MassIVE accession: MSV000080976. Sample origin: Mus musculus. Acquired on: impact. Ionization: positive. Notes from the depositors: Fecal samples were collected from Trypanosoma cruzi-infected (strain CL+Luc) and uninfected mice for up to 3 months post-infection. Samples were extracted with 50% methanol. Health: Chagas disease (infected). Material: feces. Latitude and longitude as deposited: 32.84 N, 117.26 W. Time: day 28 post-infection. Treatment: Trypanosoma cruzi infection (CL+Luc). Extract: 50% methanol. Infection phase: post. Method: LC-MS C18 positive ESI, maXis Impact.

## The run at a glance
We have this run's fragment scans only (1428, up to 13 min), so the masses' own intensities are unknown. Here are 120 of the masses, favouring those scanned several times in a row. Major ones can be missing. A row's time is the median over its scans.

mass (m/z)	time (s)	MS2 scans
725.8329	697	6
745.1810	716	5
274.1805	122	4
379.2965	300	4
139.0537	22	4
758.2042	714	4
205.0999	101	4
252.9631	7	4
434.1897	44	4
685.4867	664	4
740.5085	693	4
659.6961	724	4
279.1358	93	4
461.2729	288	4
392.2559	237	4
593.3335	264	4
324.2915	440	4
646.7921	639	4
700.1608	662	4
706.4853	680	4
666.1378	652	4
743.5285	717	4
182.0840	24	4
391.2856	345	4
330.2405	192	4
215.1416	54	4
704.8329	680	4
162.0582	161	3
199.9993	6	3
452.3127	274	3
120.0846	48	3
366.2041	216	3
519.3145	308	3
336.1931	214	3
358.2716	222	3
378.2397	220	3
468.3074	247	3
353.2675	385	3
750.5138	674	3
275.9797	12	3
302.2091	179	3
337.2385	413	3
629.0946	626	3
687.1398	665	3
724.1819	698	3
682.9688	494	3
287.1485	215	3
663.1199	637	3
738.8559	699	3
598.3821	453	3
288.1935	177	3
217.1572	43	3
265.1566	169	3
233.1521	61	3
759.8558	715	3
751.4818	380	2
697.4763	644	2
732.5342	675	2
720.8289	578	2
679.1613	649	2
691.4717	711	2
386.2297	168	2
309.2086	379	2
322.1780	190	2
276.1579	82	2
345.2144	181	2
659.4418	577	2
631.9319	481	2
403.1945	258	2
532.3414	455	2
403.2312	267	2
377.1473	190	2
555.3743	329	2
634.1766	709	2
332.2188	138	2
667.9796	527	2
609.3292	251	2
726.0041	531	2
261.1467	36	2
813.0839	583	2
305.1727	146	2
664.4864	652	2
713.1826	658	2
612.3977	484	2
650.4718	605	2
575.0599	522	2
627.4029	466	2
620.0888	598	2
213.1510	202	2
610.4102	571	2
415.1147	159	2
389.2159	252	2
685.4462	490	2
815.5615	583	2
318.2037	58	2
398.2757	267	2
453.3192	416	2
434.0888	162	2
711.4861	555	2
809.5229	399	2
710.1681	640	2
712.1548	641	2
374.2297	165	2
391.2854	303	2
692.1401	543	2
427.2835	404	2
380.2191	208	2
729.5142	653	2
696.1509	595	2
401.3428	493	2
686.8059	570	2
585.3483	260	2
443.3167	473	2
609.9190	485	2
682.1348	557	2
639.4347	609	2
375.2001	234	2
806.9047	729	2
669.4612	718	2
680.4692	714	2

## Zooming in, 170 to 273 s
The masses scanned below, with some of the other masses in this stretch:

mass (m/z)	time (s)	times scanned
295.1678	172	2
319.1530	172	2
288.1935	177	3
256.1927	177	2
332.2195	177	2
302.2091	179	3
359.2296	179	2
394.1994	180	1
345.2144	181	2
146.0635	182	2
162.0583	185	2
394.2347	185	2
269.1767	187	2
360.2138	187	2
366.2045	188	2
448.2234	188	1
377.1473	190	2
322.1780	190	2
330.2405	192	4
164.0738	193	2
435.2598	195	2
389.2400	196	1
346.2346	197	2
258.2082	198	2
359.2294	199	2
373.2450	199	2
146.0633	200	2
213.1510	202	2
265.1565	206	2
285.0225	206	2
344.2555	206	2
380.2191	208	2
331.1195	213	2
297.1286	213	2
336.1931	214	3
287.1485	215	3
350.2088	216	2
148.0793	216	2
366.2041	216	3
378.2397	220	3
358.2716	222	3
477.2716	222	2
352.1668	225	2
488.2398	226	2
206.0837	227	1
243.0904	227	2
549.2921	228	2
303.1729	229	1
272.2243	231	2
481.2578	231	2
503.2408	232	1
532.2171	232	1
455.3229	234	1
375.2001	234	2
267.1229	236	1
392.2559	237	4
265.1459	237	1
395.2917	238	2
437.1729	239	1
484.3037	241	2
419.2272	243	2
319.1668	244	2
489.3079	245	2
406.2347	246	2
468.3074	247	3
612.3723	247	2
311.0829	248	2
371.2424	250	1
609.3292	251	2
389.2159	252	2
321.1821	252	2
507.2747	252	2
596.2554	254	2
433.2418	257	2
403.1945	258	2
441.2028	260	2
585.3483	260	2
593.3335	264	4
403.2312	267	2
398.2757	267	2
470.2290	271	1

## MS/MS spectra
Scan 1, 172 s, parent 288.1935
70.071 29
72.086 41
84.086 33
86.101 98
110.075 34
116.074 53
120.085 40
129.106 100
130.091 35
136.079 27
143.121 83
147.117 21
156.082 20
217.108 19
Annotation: Tentative composition C13H26N3O4+. This scan alone may not settle the call. Much of the strong signal is not assigned to this ion.

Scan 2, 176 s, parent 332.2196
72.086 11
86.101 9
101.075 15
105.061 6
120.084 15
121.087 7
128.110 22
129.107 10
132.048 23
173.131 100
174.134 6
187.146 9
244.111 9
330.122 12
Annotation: Tentative composition C15H30N3O5+. This scan alone may not settle the call. (p = 0.78).
Peak formulas, by exact mass:
- 187.146 = C9H19N2O2+
- 173.131 = C8H17N2O2+
Chance of each structure for C15H29N3O5 [M+H]+:
- Ser-Ile-Ile, CCC(C)C(NC(=O)C(NC(=O)C(N)CO)C(C)CC)C(=O)O: 15%
- Ser-Ile-Leu, CCC(C)C(NC(=O)C(N)CO)C(=O)NC(CC(C)C)C(=O)O: 7%
- Thr-Val-Leu, CC(C)CC(NC(=O)C(NC(=O)C(N)C(C)O)C(C)C)C(=O)O: 5%
- Ser-Leu-Ile, CCC(C)C(NC(=O)C(CC(C)C)NC(=O)C(N)CO)C(=O)O: 4%
- Ser-Leu-Leu, CC(C)CC(NC(=O)C(CC(C)C)NC(=O)C(N)CO)C(=O)O: 3%
- not listed: 66%

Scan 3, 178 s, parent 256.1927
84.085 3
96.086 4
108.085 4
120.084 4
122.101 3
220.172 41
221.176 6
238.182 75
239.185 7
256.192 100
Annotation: Ion C14H26NO3+, likely [M+H]+ of C14H25NO3; structure open. This scan alone may not settle the call. (p = 0.87).
Peak formulas, by exact mass:
- 256.192 = C14H26NO3+ (precursor)
- 238.182 = C14H24NO2+
- 220.172 = C14H22NO+

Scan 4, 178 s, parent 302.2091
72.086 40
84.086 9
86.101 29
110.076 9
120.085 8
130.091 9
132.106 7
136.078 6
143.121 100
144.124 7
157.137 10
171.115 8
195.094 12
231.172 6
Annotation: Tentative composition C14H28N3O4+. This scan alone may not settle the call. Much of the strong signal is not assigned to this ion.

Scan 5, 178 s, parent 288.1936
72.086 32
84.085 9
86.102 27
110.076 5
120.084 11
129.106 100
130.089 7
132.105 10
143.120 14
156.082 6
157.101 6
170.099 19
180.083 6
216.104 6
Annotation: Ion C13H26N3O4+, likely [M+H]+ of C13H25N3O4; structure open. Much of the strong signal is not assigned to this ion.

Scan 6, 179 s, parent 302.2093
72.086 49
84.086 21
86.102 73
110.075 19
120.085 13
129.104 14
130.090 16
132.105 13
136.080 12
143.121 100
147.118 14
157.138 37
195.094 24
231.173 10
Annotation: Tentative composition C14H28N3O4+. This scan alone may not settle the call. Much of the strong signal is not assigned to this ion.

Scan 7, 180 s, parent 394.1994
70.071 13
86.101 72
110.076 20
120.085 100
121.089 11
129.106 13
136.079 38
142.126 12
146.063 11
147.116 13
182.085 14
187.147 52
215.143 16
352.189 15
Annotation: Tentative composition C19H28N3O6+. This scan alone may not settle the call. Much of the strong signal is not assigned to this ion.

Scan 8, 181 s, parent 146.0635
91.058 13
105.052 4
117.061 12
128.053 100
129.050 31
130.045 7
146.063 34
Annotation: Ion C6H12NOS+, likely [M+H]+ of C6H11NOS; structure open. This scan alone may not settle the call. (p = 0.81).
Peak formulas, by exact mass:
- 146.063 = C6H12NOS+ (precursor)
- 128.053 = C6H10NS+
- 91.058 = C4H11S+

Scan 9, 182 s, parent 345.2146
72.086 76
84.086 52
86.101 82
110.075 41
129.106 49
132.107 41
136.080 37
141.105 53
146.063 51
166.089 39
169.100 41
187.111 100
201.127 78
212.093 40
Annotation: Ion formula C15H29N4O5+; adduct and structure open. This scan alone may not settle the call. Much of the strong signal is not assigned to this ion.

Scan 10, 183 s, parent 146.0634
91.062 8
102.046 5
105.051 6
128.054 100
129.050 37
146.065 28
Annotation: Ion C6H12NOS+, likely [M+H]+ of C6H11NOS; structure open. This scan alone may not settle the call. (p = 0.82).
Peak formulas, by exact mass:
- 146.065 = C6H12NOS+ (precursor)
- 128.054 = C6H10NS+

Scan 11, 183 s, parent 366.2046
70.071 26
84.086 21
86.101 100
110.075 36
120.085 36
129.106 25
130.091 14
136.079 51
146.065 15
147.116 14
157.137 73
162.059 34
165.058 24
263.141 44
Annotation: Tentative composition C18H28N3O5+. This scan alone may not settle the call. Much of the strong signal is not assigned to this ion.

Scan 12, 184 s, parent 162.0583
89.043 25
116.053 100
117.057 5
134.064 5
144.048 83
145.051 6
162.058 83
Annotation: Ion formula C6H12NO2S+; adduct and structure open. This scan alone may not settle the call. (p = 0.92).
Peak formulas, by exact mass:
- 162.058 = C6H12NO2S+ (precursor)
- 144.048 = C6H10NOS+
- 134.064 = C5H12NOS+
- 116.053 = C5H10NS+
- 89.043 = C4H9S+

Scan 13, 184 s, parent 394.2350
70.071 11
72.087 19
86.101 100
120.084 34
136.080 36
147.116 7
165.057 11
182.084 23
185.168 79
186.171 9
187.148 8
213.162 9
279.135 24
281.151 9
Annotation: Tentative composition C20H32N3O5+. This scan alone may not settle the call. Much of the strong signal is not assigned to this ion.

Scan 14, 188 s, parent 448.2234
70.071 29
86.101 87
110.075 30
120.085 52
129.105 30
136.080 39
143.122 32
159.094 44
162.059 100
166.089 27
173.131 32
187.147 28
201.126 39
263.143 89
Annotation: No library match. Formula: undetermined.

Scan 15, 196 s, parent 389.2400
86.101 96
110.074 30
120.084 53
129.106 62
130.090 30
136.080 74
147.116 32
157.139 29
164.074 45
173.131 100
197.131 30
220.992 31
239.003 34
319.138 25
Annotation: Tentative composition C17H33N4O6+. Much of the strong signal is not assigned to this ion.

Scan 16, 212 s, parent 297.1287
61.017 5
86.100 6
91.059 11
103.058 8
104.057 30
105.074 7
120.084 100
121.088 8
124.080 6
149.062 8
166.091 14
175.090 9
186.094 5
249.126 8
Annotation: Likely H-Met-Phe-OH, CSCCC(N)C(=O)NC(Cc1ccccc1)C(=O)O or a close isomer (C14H20N2O3S, [M+H]+). (p = 0.79).
Peak formulas, by exact mass:
- 249.126 = C13H17N2O3+
- 186.094 = C12H12NO+
- 166.091 = C6H16NO2S+
- 149.062 = C9H9O2+
- 120.084 = C5H14NS+
- 105.074 = C5H13S+
- 103.058 = C5H11S+
- 91.059 = C4H11S+
Chance of each structure for C14H20N2O3S [M+H]+:
- H-Met-Phe-OH, CSCCC(N)C(=O)NC(Cc1ccccc1)C(=O)O: 46%
- not listed: 54%

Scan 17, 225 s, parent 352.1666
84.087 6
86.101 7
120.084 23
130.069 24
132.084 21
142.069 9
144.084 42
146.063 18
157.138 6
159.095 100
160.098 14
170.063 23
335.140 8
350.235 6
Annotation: Likely Trp-Phe, NC(Cc1c[nH]c2ccccc12)C(=O)NC(Cc1ccccc1)C(=O)O or a close isomer (C20H21N3O3, [M+H]+). Much of the strong signal is not assigned to this ion.

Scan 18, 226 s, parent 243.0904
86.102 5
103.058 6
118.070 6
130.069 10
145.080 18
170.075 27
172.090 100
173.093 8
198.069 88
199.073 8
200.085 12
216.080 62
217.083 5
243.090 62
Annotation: Ion formula C12H11N4O2+; adduct and structure open. (p = 0.95). Likely class: Pteridines and derivatives. This scan alone may not settle the call.
Peak formulas, by exact mass:
- 243.090 = C12H11N4O2+ (precursor)
- 216.080 = C11H10N3O2+
- 200.085 = C11H10N3O+
- 198.069 = C11H8N3O+

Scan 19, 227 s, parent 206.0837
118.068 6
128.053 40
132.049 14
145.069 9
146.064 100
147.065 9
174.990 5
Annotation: Tentative composition C11H12NO3+. Much of the strong signal is not assigned to this ion.

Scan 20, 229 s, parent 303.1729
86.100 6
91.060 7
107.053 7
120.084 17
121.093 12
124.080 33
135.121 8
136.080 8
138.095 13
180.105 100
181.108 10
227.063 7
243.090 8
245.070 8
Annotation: Tentative composition C17H23N2O3+. This scan alone may not settle the call. Much of the strong signal is not assigned to this ion.

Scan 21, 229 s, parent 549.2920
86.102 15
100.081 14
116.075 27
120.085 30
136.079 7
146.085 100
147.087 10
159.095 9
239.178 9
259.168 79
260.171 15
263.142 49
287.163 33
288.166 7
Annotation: Tentative composition C27H41N4O8+. (p = 0.63).
Peak formulas, by exact mass:
- 287.163 = C13H23N2O5+
- 263.142 = C14H19N2O3+
- 259.168 = C12H23N2O4+
- 239.178 = C13H23N2O2+
- 146.085 = C9H10N2+•

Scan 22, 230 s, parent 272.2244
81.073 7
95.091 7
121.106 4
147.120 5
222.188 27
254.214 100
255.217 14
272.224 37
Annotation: Ion C15H30NO3+, likely [M+H]+ of C15H29NO3; structure open. This scan alone may not settle the call. (p = 0.77).
Peak formulas, by exact mass:
- 272.224 = C15H30NO3+ (precursor)
- 254.214 = C15H28NO2+
- 222.188 = C14H24NO+
Chance of each structure for C15H29NO3 [M+H]+:
- COC(=O)CCCCCCCC1CCC(O)C(C)N1: 43%
- not listed: 57%

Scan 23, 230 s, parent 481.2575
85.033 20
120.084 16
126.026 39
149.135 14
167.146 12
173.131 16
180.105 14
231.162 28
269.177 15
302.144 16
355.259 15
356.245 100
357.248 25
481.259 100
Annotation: Ion C21H41N2O8S+, likely [M+H]+ of C21H40N2O8S; structure open. This scan alone may not settle the call. (p = 0.87).
Peak formulas, by exact mass:
- 481.259 = C21H41N2O8S+ (precursor)
- 356.245 = C19H34NO5+
- 302.144 = C14H24NO4S+
- 269.177 = C15H25O4+
- 231.162 = C12H23O4+
- 180.105 = C10H14NO2+
- 173.131 = C8H17N2O2+
- 126.026 = C5H6N2S+•
Chance of each structure for C21H40N2O8S [M+H]+:
- C[N+](C)(C)CC(CC(=O)[O-])OC(=O)CCCCCCCCCCC(=O)NCCS(=O)(=O)O (in silico): 18%
- not listed: 82%

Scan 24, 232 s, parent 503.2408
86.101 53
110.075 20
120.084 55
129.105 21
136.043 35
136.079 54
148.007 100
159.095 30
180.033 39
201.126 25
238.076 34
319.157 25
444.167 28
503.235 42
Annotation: Comes out with scan 23, and the two masses fit one molecule, C21H40N2O8S, as [M+H]+ there and [M+Na]+ here. The ion is then C21H40N2NaO8S+.
Peak formulas, by exact mass:
- 444.167 = C18H31NNaO8S+
- 238.076 = C8H16NO5S+
- 180.033 = C5H10NO4S+
- 148.007 = C4H6NO3S+
- 136.079 = C5H14NOS+
- 136.043 = C4H10NO2S+
- 120.084 = C5H14NS+
Chance of each structure for C21H40N2O8S [M+Na]+:
- C[N+](C)(C)CC(CC(=O)[O-])OC(=O)CCCCCCCCCCC(=O)NCCS(=O)(=O)O (in silico): 18%
- not listed: 82%

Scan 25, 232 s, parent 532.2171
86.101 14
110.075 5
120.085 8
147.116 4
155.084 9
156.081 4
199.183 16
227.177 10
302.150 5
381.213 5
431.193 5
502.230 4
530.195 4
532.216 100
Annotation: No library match. Formula: undetermined.

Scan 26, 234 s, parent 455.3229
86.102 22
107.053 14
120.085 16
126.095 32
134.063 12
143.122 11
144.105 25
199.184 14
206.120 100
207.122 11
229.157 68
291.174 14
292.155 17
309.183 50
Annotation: Ion C23H43N4O5+, likely [M+H]+ of C23H42N4O5; structure open. (p = 0.89).
Peak formulas, by exact mass:
- 309.183 = C16H25N2O4+
- 229.157 = C11H21N2O3+
- 206.120 = C12H16NO2+

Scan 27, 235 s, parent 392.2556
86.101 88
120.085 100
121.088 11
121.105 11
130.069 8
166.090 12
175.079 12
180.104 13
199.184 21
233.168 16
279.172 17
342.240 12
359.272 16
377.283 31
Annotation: Ion C21H34N3O4+, likely [M+H]+ of C21H33N3O4; structure open. Much of the strong signal is not assigned to this ion.

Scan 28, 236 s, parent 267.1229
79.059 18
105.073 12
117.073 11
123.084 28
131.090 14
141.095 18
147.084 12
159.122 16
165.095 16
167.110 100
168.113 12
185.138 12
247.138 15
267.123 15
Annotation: Tentative composition C12H20NaO5+. This spectrum alone may not be enough to confirm it. Much of the strong signal is not assigned to this ion.

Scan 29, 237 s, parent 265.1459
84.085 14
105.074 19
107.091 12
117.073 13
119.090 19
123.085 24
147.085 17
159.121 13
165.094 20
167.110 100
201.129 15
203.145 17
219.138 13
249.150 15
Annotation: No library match. Formula: undetermined.

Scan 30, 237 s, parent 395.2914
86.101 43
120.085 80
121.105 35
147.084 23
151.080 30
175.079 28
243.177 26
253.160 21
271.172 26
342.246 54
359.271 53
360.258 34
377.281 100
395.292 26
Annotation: Ion C22H39N2O4+, likely [M+H]+ of C22H38N2O4; structure open. Much of the strong signal is not assigned to this ion.

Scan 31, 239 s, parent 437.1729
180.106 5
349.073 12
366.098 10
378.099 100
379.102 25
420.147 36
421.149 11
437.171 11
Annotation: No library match. Candidate ion formulas, none certain: C16H29N4O8S+, score 0.09.

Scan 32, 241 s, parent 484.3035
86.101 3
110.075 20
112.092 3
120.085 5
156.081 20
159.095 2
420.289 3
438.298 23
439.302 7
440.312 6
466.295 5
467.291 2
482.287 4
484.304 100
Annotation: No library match. Formula: undetermined. Losses from the precursor: H2O to 466.295, CH2O2 to 438.298, CH2O2 + H2O to 420.289.

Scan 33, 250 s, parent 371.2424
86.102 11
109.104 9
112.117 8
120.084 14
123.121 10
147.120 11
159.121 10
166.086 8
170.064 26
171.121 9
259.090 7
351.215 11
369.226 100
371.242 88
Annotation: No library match. Formula: undetermined.

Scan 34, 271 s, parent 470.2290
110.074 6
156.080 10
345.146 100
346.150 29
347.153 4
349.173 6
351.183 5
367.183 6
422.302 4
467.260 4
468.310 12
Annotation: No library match. Candidate ion formulas, none certain: C25H32N3O6+, score 0.14.

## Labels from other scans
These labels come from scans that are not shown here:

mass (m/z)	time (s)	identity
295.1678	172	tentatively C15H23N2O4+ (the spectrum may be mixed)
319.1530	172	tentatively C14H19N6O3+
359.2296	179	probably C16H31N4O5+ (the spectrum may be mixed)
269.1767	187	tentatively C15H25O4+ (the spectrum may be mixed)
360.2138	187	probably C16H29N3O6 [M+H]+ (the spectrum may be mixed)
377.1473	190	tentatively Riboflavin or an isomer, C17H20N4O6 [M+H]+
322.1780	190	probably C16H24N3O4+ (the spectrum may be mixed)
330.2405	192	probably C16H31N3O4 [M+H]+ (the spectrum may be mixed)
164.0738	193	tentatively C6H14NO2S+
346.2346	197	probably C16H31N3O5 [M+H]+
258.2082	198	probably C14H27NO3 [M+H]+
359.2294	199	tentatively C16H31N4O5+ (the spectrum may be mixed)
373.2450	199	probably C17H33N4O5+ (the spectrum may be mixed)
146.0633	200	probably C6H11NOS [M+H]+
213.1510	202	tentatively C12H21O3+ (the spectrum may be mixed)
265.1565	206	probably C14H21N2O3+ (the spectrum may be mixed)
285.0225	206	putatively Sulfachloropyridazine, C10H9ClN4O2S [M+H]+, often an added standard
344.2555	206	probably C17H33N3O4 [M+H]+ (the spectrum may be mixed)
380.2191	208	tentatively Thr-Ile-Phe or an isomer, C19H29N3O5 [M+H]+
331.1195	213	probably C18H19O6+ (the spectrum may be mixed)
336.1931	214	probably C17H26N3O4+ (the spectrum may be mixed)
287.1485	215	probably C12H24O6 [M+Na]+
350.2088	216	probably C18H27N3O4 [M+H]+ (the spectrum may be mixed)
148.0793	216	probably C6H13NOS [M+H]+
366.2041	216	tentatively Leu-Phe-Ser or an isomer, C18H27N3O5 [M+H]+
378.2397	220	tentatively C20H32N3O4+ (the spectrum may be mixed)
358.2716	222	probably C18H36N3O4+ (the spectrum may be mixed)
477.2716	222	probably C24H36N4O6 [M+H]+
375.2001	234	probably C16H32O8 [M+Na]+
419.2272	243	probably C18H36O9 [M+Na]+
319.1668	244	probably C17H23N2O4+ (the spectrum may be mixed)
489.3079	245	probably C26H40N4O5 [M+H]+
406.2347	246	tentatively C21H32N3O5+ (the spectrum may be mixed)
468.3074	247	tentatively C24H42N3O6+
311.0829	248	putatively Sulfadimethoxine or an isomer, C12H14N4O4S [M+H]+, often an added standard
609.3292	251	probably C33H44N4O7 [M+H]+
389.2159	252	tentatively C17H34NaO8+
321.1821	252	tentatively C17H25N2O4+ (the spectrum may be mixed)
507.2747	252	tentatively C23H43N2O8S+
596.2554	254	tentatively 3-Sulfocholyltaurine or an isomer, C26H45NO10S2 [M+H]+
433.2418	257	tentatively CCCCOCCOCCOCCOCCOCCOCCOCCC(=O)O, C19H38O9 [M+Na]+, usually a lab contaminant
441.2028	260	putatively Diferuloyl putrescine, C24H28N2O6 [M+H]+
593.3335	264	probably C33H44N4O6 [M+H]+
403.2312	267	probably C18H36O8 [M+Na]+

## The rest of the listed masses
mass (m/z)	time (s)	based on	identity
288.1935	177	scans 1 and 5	probably C13H25N3O4 [M+H]+ (the spectrum may be mixed)
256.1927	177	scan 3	probably C14H25NO3 [M+H]+
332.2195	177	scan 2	tentatively C15H30N3O5+
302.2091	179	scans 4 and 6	tentatively C14H28N3O4+ (the spectrum may be mixed)
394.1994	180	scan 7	tentatively C19H28N3O6+ (the spectrum may be mixed)
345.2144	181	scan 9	probably C15H29N4O5+ (the spectrum may be mixed)
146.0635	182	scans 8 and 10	probably C6H11NOS [M+H]+
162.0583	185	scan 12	probably C6H12NO2S+
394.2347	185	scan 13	tentatively C20H32N3O5+ (the spectrum may be mixed)
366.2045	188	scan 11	tentatively C18H28N3O5+ (the spectrum may be mixed)
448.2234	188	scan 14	not assigned
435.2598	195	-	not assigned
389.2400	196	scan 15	tentatively C17H33N4O6+ (the spectrum may be mixed)
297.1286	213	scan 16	likely H-Met-Phe-OH or an isomer, C14H20N2O3S [M+H]+
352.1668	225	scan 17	likely Trp-Phe or an isomer, C20H21N3O3 [M+H]+ (the spectrum may be mixed)
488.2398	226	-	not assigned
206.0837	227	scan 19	tentatively C11H12NO3+ (the spectrum may be mixed)
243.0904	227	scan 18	probably C12H11N4O2+
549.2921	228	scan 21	tentatively C27H41N4O8+
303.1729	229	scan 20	tentatively C17H23N2O3+ (the spectrum may be mixed)
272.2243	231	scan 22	probably C15H29NO3 [M+H]+
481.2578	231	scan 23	probably C21H40N2O8S [M+H]+
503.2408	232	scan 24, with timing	probably [M+Na]+ of the molecule that gives 481.2578 (C21H40N2O8S)
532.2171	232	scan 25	not assigned
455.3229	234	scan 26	probably C23H42N4O5 [M+H]+
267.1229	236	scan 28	tentatively C12H20NaO5+ (the spectrum may be mixed)
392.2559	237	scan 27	probably C21H33N3O4 [M+H]+ (the spectrum may be mixed)
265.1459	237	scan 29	not assigned
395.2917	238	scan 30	probably C22H38N2O4 [M+H]+ (the spectrum may be mixed)
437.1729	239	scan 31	not assigned
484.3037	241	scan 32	not assigned
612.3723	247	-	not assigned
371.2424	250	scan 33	not assigned
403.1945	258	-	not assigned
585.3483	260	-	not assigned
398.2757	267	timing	probably [M+NH4]+ of the molecule that gives 403.2312 (C18H36O8)
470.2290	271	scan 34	not assigned

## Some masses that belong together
- At 231 s, 2 masses probably come from one molecule, C21H40N2O8S: 481.2578 [M+H]+ and 503.2408 [M+Na]+.
- At 267 s, 2 masses probably come from one molecule, C18H36O8: 403.2312 [M+Na]+ and 398.2757 [M+NH4]+.